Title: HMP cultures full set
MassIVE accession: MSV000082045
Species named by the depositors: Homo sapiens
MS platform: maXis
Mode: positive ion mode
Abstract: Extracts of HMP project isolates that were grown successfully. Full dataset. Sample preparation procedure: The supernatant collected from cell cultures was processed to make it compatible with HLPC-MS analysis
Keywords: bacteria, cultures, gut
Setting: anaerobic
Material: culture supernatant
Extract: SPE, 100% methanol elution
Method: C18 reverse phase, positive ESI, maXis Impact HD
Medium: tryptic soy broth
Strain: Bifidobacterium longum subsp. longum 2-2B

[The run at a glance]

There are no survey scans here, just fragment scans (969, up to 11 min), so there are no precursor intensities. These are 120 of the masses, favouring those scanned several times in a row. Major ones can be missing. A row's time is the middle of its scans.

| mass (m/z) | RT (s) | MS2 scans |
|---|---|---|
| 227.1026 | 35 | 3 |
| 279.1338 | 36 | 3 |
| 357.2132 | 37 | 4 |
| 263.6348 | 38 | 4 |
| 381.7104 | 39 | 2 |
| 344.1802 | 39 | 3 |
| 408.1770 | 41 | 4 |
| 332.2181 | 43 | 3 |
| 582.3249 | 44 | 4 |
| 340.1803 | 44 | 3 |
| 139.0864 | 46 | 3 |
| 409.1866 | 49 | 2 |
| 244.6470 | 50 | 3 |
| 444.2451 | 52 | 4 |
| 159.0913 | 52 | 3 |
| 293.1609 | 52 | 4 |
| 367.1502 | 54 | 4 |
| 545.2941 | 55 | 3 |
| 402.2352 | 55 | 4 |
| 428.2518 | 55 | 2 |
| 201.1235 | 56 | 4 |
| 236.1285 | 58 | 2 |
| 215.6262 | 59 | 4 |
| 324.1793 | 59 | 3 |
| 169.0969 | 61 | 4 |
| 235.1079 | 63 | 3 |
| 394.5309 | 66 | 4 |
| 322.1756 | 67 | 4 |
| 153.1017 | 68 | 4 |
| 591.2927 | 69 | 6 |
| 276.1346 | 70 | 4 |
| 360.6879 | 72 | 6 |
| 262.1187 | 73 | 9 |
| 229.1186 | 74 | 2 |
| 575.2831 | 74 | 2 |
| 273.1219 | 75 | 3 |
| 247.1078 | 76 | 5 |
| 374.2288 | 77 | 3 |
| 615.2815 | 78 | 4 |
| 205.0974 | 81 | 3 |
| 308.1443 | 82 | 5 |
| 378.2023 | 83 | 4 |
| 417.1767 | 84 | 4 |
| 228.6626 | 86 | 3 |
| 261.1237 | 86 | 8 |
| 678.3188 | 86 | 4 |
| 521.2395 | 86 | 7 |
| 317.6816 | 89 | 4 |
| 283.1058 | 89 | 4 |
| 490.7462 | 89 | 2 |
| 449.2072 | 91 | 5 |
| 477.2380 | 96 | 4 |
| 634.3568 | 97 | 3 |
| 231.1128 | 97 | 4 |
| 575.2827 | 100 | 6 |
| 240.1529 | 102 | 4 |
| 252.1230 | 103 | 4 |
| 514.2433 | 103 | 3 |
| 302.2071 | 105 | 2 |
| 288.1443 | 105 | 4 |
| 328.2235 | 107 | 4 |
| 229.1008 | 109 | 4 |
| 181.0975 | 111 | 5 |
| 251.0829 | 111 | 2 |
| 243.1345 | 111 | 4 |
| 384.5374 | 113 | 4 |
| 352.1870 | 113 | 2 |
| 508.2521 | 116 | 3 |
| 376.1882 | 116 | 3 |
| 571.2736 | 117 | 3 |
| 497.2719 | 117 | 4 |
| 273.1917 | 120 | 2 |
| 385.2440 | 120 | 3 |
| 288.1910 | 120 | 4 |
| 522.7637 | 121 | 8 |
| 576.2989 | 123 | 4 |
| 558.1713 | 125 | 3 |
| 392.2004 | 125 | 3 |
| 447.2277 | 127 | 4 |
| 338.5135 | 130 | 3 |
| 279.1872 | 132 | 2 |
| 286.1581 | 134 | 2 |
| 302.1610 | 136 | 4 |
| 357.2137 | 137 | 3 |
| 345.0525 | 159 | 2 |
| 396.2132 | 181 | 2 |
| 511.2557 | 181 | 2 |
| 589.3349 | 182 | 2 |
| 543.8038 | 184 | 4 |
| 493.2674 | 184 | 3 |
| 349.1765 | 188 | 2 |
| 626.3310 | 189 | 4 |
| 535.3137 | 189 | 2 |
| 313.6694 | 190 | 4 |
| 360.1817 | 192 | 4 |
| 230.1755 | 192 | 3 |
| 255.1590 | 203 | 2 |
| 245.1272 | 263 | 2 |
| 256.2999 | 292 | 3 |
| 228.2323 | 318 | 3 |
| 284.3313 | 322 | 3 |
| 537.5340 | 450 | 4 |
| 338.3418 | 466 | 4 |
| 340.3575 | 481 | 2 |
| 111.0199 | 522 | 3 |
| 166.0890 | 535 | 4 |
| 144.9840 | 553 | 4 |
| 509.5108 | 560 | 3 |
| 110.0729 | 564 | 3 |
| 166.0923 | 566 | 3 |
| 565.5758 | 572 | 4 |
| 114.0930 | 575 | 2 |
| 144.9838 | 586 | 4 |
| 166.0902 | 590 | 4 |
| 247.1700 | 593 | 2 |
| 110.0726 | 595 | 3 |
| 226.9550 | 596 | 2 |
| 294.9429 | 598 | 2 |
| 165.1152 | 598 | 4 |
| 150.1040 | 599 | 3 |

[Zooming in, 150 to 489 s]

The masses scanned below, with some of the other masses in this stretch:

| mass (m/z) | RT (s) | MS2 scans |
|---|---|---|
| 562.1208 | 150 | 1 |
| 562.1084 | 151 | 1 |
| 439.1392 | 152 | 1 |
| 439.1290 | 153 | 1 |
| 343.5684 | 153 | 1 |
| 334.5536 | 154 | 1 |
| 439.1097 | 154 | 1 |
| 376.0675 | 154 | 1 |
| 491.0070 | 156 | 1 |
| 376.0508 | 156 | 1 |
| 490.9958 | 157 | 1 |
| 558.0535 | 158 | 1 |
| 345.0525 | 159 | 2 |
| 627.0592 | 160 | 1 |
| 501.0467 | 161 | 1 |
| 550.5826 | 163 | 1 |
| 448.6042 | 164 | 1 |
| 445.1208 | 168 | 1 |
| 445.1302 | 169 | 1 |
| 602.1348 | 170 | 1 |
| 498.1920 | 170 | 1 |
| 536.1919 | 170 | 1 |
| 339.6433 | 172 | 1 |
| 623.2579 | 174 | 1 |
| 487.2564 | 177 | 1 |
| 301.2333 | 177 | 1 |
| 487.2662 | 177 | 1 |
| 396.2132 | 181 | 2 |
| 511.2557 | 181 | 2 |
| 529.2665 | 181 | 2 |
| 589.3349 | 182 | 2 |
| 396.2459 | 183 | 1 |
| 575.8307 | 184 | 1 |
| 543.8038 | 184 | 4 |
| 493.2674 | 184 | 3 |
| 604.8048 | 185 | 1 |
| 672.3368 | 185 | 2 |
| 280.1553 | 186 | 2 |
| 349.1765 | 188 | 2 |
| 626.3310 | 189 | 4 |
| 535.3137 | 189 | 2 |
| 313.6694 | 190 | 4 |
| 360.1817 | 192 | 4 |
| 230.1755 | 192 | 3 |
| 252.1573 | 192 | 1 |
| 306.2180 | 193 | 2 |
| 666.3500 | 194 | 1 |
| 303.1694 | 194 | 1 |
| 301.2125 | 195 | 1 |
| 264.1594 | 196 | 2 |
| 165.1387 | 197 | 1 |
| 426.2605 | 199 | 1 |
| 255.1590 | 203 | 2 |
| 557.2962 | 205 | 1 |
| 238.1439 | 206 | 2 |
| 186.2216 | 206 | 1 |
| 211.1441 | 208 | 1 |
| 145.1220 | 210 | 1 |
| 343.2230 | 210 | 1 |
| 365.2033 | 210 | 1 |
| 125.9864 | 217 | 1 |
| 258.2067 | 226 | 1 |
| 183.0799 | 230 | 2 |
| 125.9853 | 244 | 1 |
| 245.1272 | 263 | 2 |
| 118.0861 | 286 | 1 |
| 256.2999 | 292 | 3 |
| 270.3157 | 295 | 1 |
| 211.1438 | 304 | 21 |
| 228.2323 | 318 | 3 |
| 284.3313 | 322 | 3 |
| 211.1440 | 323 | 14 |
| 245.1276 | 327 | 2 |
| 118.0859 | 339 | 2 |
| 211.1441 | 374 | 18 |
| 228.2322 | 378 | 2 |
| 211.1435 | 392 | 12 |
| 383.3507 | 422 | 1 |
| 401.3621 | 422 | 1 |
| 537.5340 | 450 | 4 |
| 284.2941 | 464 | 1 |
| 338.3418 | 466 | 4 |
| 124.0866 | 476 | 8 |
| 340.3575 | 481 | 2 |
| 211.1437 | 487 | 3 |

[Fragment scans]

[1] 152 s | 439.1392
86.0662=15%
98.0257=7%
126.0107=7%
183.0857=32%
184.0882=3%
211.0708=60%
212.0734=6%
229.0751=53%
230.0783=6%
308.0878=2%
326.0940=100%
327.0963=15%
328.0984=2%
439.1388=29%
Formula candidates: C21H25N2NaO5P+ 0.15.

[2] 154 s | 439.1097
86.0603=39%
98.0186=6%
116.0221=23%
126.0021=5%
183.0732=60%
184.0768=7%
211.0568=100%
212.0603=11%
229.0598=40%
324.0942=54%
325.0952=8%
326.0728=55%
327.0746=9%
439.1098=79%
Fragments with one fitting formula: 86.0603 C4H8NO+. Formula candidates: C20H20N2NaO8+ 0.10.

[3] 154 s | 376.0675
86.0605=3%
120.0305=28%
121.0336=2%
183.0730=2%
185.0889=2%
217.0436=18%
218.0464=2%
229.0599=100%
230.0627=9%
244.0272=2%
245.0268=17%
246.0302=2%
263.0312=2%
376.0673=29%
Formula candidates: C15H14ClF3N3O3+ 0.15.

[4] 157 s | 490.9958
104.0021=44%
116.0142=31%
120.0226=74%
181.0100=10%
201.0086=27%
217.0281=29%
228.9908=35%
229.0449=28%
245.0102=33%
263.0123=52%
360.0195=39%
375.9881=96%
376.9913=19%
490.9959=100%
Reads as calcium adduct ion (CaC14H12N4O12Na+).

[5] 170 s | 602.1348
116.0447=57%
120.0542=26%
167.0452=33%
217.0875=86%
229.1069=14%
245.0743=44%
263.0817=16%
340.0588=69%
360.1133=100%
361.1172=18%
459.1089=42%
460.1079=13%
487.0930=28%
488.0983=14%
Unassigned.

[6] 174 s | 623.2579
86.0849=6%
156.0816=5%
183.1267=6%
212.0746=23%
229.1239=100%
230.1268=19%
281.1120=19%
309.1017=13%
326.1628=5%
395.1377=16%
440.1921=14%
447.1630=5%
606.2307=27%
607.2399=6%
Precursor loses NH3 to 606.2307. Formula candidates: C28H44N2NaO10S+ 0.08.

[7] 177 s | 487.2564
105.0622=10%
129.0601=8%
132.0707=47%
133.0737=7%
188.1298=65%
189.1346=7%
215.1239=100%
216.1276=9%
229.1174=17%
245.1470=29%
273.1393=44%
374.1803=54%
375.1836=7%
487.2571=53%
Best ion formula, uncertain: C25H35N4O6+. This scan alone may not settle the call.

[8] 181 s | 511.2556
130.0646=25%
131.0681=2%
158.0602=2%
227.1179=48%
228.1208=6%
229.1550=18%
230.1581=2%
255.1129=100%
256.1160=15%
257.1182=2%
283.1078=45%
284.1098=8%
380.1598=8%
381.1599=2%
Likely formula C27H34N4O6 ([M+H]+, ion C27H35N4O6+).

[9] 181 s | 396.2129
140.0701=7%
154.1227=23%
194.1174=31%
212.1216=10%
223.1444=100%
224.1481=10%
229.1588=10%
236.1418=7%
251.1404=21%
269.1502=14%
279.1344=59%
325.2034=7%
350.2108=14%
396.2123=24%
Likely formula C19H29N3O6 ([M+H]+, ion C19H30N3O6+). This scan alone may not settle the call.

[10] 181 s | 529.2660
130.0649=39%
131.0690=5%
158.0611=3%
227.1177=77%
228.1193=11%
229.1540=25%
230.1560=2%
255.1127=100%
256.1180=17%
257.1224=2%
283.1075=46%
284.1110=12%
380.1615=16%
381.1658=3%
Best ion formula, uncertain: C27H37N4O7+. This ion alone may not settle the call.

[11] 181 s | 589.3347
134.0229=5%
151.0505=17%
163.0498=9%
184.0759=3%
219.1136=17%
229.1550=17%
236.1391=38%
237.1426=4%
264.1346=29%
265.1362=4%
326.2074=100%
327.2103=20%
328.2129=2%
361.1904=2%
Likely formula C29H44N6O7 ([M+H]+, ion C29H45N6O7+).

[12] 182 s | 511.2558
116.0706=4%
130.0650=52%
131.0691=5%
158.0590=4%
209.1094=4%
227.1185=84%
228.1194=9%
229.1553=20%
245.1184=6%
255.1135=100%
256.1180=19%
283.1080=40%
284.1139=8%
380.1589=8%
Likely formula C27H34N4O6 ([M+H]+, ion C27H35N4O6+).

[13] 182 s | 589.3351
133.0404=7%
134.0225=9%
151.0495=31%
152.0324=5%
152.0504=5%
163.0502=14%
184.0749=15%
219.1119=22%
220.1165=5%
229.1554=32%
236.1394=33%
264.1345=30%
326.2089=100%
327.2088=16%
Likely formula C29H44N6O7 ([M+H]+, ion C29H45N6O7+).

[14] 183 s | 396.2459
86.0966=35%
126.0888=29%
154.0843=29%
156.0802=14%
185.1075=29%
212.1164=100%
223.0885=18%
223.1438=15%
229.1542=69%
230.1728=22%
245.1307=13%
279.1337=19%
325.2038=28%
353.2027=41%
Fragments with one fitting formula: 156.0802 C11H10N+, 86.0966 C5H12N+. Possible markers: 86.0966 (leucine or isoleucine immonium).

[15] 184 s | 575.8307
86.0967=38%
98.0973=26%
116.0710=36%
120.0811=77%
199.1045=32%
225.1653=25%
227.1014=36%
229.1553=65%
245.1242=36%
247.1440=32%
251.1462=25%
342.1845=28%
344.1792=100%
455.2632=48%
Fragments with one fitting formula: 120.0811 C8H10N+, 116.0710 C5H10NO2+, 98.0973 C6H12N+, 86.0967 C5H12N+. Possible markers: 120.0811 (phenylalanine immonium), 86.0967 (leucine or isoleucine immonium).

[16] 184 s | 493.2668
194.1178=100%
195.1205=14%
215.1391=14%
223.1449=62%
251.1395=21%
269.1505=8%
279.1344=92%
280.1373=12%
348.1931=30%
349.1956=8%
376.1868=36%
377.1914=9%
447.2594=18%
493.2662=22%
Precursor loses CH2O2 to 447.2594. Likely formula C24H36N4O7 ([M+H]+, ion C24H37N4O7+).

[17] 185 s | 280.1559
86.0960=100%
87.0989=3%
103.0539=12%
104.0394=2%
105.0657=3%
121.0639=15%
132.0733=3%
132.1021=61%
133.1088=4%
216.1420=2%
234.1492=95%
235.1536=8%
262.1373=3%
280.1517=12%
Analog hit: FA 9:4 amide of leucine | [M+H]+ | delta +15.9949 | +O. (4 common, 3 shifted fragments) Likely C15H21NO4, observed as [M+H]+. Treat the relationship as a lead only.

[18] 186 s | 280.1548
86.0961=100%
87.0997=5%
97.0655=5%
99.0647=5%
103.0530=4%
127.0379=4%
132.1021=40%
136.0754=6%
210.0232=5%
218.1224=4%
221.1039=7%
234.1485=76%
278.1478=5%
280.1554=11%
The ion is C15H22NO4+. Class: Carboxylic acids and derivatives.

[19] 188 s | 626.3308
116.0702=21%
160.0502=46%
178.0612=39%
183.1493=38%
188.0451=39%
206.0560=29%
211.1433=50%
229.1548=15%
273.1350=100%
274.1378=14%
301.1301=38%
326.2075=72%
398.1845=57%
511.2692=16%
Likely formula C31H43N7O7 ([M+H]+, ion C31H44N7O7+). Class: Carboxylic acids and derivatives.

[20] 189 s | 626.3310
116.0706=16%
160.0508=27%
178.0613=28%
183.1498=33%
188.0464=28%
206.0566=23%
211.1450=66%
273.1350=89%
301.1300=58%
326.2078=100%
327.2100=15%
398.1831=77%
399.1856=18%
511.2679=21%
Likely formula C31H43N7O7 ([M+H]+, ion C31H44N7O7+). Class: Carboxylic acids and derivatives.

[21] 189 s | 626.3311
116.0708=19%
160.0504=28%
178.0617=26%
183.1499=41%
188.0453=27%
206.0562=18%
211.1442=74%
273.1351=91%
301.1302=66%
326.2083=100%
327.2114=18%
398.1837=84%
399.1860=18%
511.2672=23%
Likely formula C31H43N7O7 ([M+H]+, ion C31H44N7O7+). Class: Carboxylic acids and derivatives.

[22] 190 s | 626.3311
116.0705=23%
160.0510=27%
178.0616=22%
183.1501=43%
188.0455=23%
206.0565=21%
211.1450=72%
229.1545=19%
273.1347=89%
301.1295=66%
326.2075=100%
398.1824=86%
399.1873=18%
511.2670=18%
Likely formula C31H43N7O7 ([M+H]+, ion C31H44N7O7+). Class: Carboxylic acids and derivatives.

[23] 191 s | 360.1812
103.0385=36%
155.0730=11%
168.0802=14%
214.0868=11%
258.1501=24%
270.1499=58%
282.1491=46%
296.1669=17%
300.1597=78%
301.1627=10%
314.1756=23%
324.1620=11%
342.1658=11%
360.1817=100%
Likely formula C20H25NO5 ([M+H]+, ion C20H26NO5+).

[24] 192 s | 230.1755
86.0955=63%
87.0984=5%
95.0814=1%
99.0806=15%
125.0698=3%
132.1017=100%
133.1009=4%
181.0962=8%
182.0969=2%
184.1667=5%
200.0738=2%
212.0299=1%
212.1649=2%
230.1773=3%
Likely formula C12H23NO3 ([M+H]+, ion C12H24NO3+). Class: Carboxylic acids and derivatives.

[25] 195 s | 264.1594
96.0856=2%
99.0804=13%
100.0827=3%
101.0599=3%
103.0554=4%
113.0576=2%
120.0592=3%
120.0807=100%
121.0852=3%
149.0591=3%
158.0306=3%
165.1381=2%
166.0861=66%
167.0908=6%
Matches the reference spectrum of Phe-C6:0. Formula C15H21NO3, ion [M+H]+, structure CCCCCC(=O)NC(Cc1ccccc1)C(=O)O.

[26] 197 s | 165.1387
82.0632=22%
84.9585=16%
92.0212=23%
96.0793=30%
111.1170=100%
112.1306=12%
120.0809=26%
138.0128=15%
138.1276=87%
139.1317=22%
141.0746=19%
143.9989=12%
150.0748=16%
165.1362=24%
Likely formula C10H16N2 ([M+H]+, ion C10H17N2+).
Chance of each structure for C10H16N2 [M+H]+: C1=C(C2=NCCCC2)CCCN1 14%; 2,5-diisocyano-2,4-dimethylhexane, [C-]#[N+]C(C)C(C)CC(C)(C)[N+]#[C-] 6%; 1-isocyano-4-(isocyanomethyl)heptane, [C-]#[N+]CCCC(CCC)C[N+]#[C-] 4%; something else 76%

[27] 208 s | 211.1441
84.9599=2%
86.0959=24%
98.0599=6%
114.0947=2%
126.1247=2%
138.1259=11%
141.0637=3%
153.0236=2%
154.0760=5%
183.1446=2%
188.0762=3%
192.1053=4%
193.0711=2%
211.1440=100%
The ion is C11H19N2O2+. Class: Carboxylic acids and derivatives.
Chance of each structure for C11H18N2O2 [M+H]+: Cyclo(proline-leucine), CC(C)CC1NC(=O)C2CCCN2C1=O 8%; CCCCC1NC(=O)C2CCCN2C1=O 5%; something else 87%

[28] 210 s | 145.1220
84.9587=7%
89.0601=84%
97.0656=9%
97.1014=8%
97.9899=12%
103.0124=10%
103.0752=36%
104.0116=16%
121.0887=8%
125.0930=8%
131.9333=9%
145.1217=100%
Likely formula C8H16O2 ([M+H]+, ion C8H17O2+). Class: Fatty Acyls.

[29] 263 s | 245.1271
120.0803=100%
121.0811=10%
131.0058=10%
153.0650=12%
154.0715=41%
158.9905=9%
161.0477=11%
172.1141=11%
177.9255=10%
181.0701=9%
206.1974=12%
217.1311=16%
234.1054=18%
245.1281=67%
The ion is C14H17N2O2+. Class: Carboxylic acids and derivatives.
Chance of each structure for C14H16N2O2 [M+H]+: cyclo(L-Phe-D-Pro), O=C1NC(Cc2ccccc2)C(=O)N2CCCC12 34%; something else 66%

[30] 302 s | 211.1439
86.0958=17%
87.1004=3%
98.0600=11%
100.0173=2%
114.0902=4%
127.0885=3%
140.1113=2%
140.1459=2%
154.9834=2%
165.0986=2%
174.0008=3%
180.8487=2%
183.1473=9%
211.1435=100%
The ion is C11H19N2O2+. Class: Carboxylic acids and derivatives.

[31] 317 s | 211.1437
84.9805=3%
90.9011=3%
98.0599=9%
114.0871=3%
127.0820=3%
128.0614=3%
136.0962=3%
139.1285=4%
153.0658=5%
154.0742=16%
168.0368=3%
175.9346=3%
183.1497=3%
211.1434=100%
Cyclo(proline-leucine), CC(C)CC1NC(=O)C2CCCN2C1=O or a close isomer (C11H18N2O2, [M+H]+). Class: Carboxylic acids and derivatives.
Chance of each structure for C11H18N2O2 [M+H]+: Cyclo(proline-leucine), CC(C)CC1NC(=O)C2CCCN2C1=O 43%; CCCCC1NC(=O)C2CCCN2C1=O 10%; something else 47%

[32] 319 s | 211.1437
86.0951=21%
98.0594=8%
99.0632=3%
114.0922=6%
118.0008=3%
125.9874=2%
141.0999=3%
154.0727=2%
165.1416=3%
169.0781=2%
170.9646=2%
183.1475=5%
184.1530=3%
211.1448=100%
The ion is C11H19N2O2+.
Chance of each structure for C11H18N2O2 [M+H]+: CCCCC1NC(=O)C2CCCN2C1=O 14%; Cyclo(proline-leucine), CC(C)CC1NC(=O)C2CCCN2C1=O 13%; something else 73%

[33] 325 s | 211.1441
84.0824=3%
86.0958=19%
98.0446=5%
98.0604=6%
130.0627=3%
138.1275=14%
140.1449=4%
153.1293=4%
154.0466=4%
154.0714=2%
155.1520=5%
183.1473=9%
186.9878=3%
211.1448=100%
The ion is C11H19N2O2+. Class: Carboxylic acids and derivatives.
Chance of each structure for C11H18N2O2 [M+H]+: Cyclo(proline-leucine), CC(C)CC1NC(=O)C2CCCN2C1=O 12%; CCCCC1NC(=O)C2CCCN2C1=O 6%; something else 82%

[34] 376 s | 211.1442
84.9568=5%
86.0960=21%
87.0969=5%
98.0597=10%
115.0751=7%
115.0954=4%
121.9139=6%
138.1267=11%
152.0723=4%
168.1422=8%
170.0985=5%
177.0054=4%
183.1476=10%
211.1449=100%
The ion is C11H19N2O2+. Class: Carboxylic acids and derivatives.
Chance of each structure for C11H18N2O2 [M+H]+: Cyclo(proline-leucine), CC(C)CC1NC(=O)C2CCCN2C1=O 10%; CCCCC1NC(=O)C2CCCN2C1=O 4%; something else 86%

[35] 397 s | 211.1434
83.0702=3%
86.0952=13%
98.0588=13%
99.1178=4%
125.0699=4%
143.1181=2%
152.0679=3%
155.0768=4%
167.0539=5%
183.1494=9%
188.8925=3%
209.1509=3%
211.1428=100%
Likely formula C11H18N2O2 ([M+H]+, ion C11H19N2O2+). Class: Carboxylic acids and derivatives.
Chance of each structure for C11H18N2O2 [M+H]+: Cyclo(proline-leucine), CC(C)CC1NC(=O)C2CCCN2C1=O 16%; something else 84%

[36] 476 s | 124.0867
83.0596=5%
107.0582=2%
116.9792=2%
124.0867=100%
The ion is C6H10N3+.

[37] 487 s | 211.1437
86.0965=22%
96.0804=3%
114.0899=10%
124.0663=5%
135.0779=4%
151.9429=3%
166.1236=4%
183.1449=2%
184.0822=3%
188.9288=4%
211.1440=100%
Likely formula C11H18N2O2 ([M+H]+, ion C11H19N2O2+). Class: Carboxylic acids and derivatives.
Chance of each structure for C11H18N2O2 [M+H]+: Cyclo(proline-leucine), CC(C)CC1NC(=O)C2CCCN2C1=O 37%; CCCCC1NC(=O)C2CCCN2C1=O 4%; something else 59%

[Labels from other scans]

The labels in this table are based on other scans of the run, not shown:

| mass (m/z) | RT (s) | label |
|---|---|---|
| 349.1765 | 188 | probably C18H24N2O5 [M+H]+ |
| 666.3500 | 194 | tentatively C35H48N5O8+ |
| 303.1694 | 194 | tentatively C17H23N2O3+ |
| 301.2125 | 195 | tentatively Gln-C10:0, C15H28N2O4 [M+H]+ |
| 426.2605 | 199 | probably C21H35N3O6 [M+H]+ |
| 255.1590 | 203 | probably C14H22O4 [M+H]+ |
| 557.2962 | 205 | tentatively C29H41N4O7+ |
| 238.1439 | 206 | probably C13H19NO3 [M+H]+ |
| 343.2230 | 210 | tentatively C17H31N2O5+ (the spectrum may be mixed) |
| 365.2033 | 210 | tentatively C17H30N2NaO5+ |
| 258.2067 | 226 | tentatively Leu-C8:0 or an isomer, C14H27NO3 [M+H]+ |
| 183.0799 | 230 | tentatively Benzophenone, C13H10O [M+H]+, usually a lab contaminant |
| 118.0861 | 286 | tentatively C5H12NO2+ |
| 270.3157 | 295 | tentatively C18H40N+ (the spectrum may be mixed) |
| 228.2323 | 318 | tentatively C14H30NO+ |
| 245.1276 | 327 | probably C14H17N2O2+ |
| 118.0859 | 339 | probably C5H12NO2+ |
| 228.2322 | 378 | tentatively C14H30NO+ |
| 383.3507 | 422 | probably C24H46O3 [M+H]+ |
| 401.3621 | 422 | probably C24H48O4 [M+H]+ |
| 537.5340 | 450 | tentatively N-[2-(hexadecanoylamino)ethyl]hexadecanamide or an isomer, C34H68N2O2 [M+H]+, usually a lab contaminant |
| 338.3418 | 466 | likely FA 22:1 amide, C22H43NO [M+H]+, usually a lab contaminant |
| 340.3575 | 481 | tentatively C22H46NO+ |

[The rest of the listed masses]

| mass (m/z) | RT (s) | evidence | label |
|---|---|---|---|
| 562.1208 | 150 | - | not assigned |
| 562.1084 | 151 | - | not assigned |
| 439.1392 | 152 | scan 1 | not assigned |
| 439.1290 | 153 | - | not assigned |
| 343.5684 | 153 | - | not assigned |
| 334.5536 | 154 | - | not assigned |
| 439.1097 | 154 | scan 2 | not assigned |
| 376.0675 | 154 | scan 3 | not assigned |
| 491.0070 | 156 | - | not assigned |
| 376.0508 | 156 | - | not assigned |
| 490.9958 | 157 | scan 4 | probably a calcium adduct ion |
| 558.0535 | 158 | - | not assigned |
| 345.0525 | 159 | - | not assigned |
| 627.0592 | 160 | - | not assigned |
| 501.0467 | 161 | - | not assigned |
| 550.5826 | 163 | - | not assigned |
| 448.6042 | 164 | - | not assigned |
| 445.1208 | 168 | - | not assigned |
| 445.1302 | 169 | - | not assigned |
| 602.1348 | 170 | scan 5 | not assigned |
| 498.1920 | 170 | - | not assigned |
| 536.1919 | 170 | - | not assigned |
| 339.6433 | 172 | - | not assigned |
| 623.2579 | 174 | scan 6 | not assigned |
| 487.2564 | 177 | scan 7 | tentatively C25H35N4O6+ |
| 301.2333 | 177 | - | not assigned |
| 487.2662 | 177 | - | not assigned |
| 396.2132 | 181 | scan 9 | probably C19H29N3O6 [M+H]+ |
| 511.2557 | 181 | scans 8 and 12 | probably C27H34N4O6 [M+H]+ |
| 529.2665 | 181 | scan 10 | tentatively C27H37N4O7+ |
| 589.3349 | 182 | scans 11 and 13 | probably C29H44N6O7 [M+H]+ |
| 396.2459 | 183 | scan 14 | not assigned |
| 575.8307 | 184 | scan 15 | not assigned |
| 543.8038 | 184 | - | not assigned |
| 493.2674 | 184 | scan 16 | probably C24H36N4O7 [M+H]+ |
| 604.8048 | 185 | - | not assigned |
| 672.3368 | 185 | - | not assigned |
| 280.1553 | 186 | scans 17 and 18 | probably C15H21NO4 [M+H]+ |
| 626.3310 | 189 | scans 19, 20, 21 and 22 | probably C31H43N7O7 [M+H]+ |
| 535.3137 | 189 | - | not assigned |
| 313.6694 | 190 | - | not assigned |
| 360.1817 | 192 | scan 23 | probably C20H25NO5 [M+H]+ |
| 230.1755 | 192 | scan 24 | probably C12H23NO3 [M+H]+ |
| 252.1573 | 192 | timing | probably [M+Na]+ of the molecule that gives 230.1755 (C12H23NO3) |
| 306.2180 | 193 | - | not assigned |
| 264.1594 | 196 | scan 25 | putatively Phe-C6:0, C15H21NO3 [M+H]+ |
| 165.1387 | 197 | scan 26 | probably C10H16N2 [M+H]+ |
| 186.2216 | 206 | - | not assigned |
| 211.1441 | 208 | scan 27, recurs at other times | C11H19N2O2+ (perhaps background, or a peak's tail) |
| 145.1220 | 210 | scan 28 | probably C8H16O2 [M+H]+ |
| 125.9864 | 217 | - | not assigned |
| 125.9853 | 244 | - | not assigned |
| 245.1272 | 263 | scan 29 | C14H17N2O2+ |
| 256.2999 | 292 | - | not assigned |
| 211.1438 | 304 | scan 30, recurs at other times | C11H19N2O2+ (perhaps background, or a peak's tail) |
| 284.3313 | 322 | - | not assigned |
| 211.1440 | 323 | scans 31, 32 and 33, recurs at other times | Cyclo(proline-leucine) or an isomer, C11H18N2O2 [M+H]+ (perhaps background, or a peak's tail) |
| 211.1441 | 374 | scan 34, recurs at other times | C11H19N2O2+ (perhaps background, or a peak's tail) |
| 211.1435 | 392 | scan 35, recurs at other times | probably C11H18N2O2 [M+H]+ (perhaps background, or a peak's tail) |
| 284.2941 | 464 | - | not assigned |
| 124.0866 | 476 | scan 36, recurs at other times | C6H10N3+ (perhaps background, or a peak's tail) |
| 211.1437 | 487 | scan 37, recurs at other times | probably C11H18N2O2 [M+H]+ (perhaps background, or a peak's tail) |

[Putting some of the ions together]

- At 192 s, 2 masses probably come from one molecule, C12H23NO3: 230.1755 [M+H]+ and 252.1573 [M+Na]+.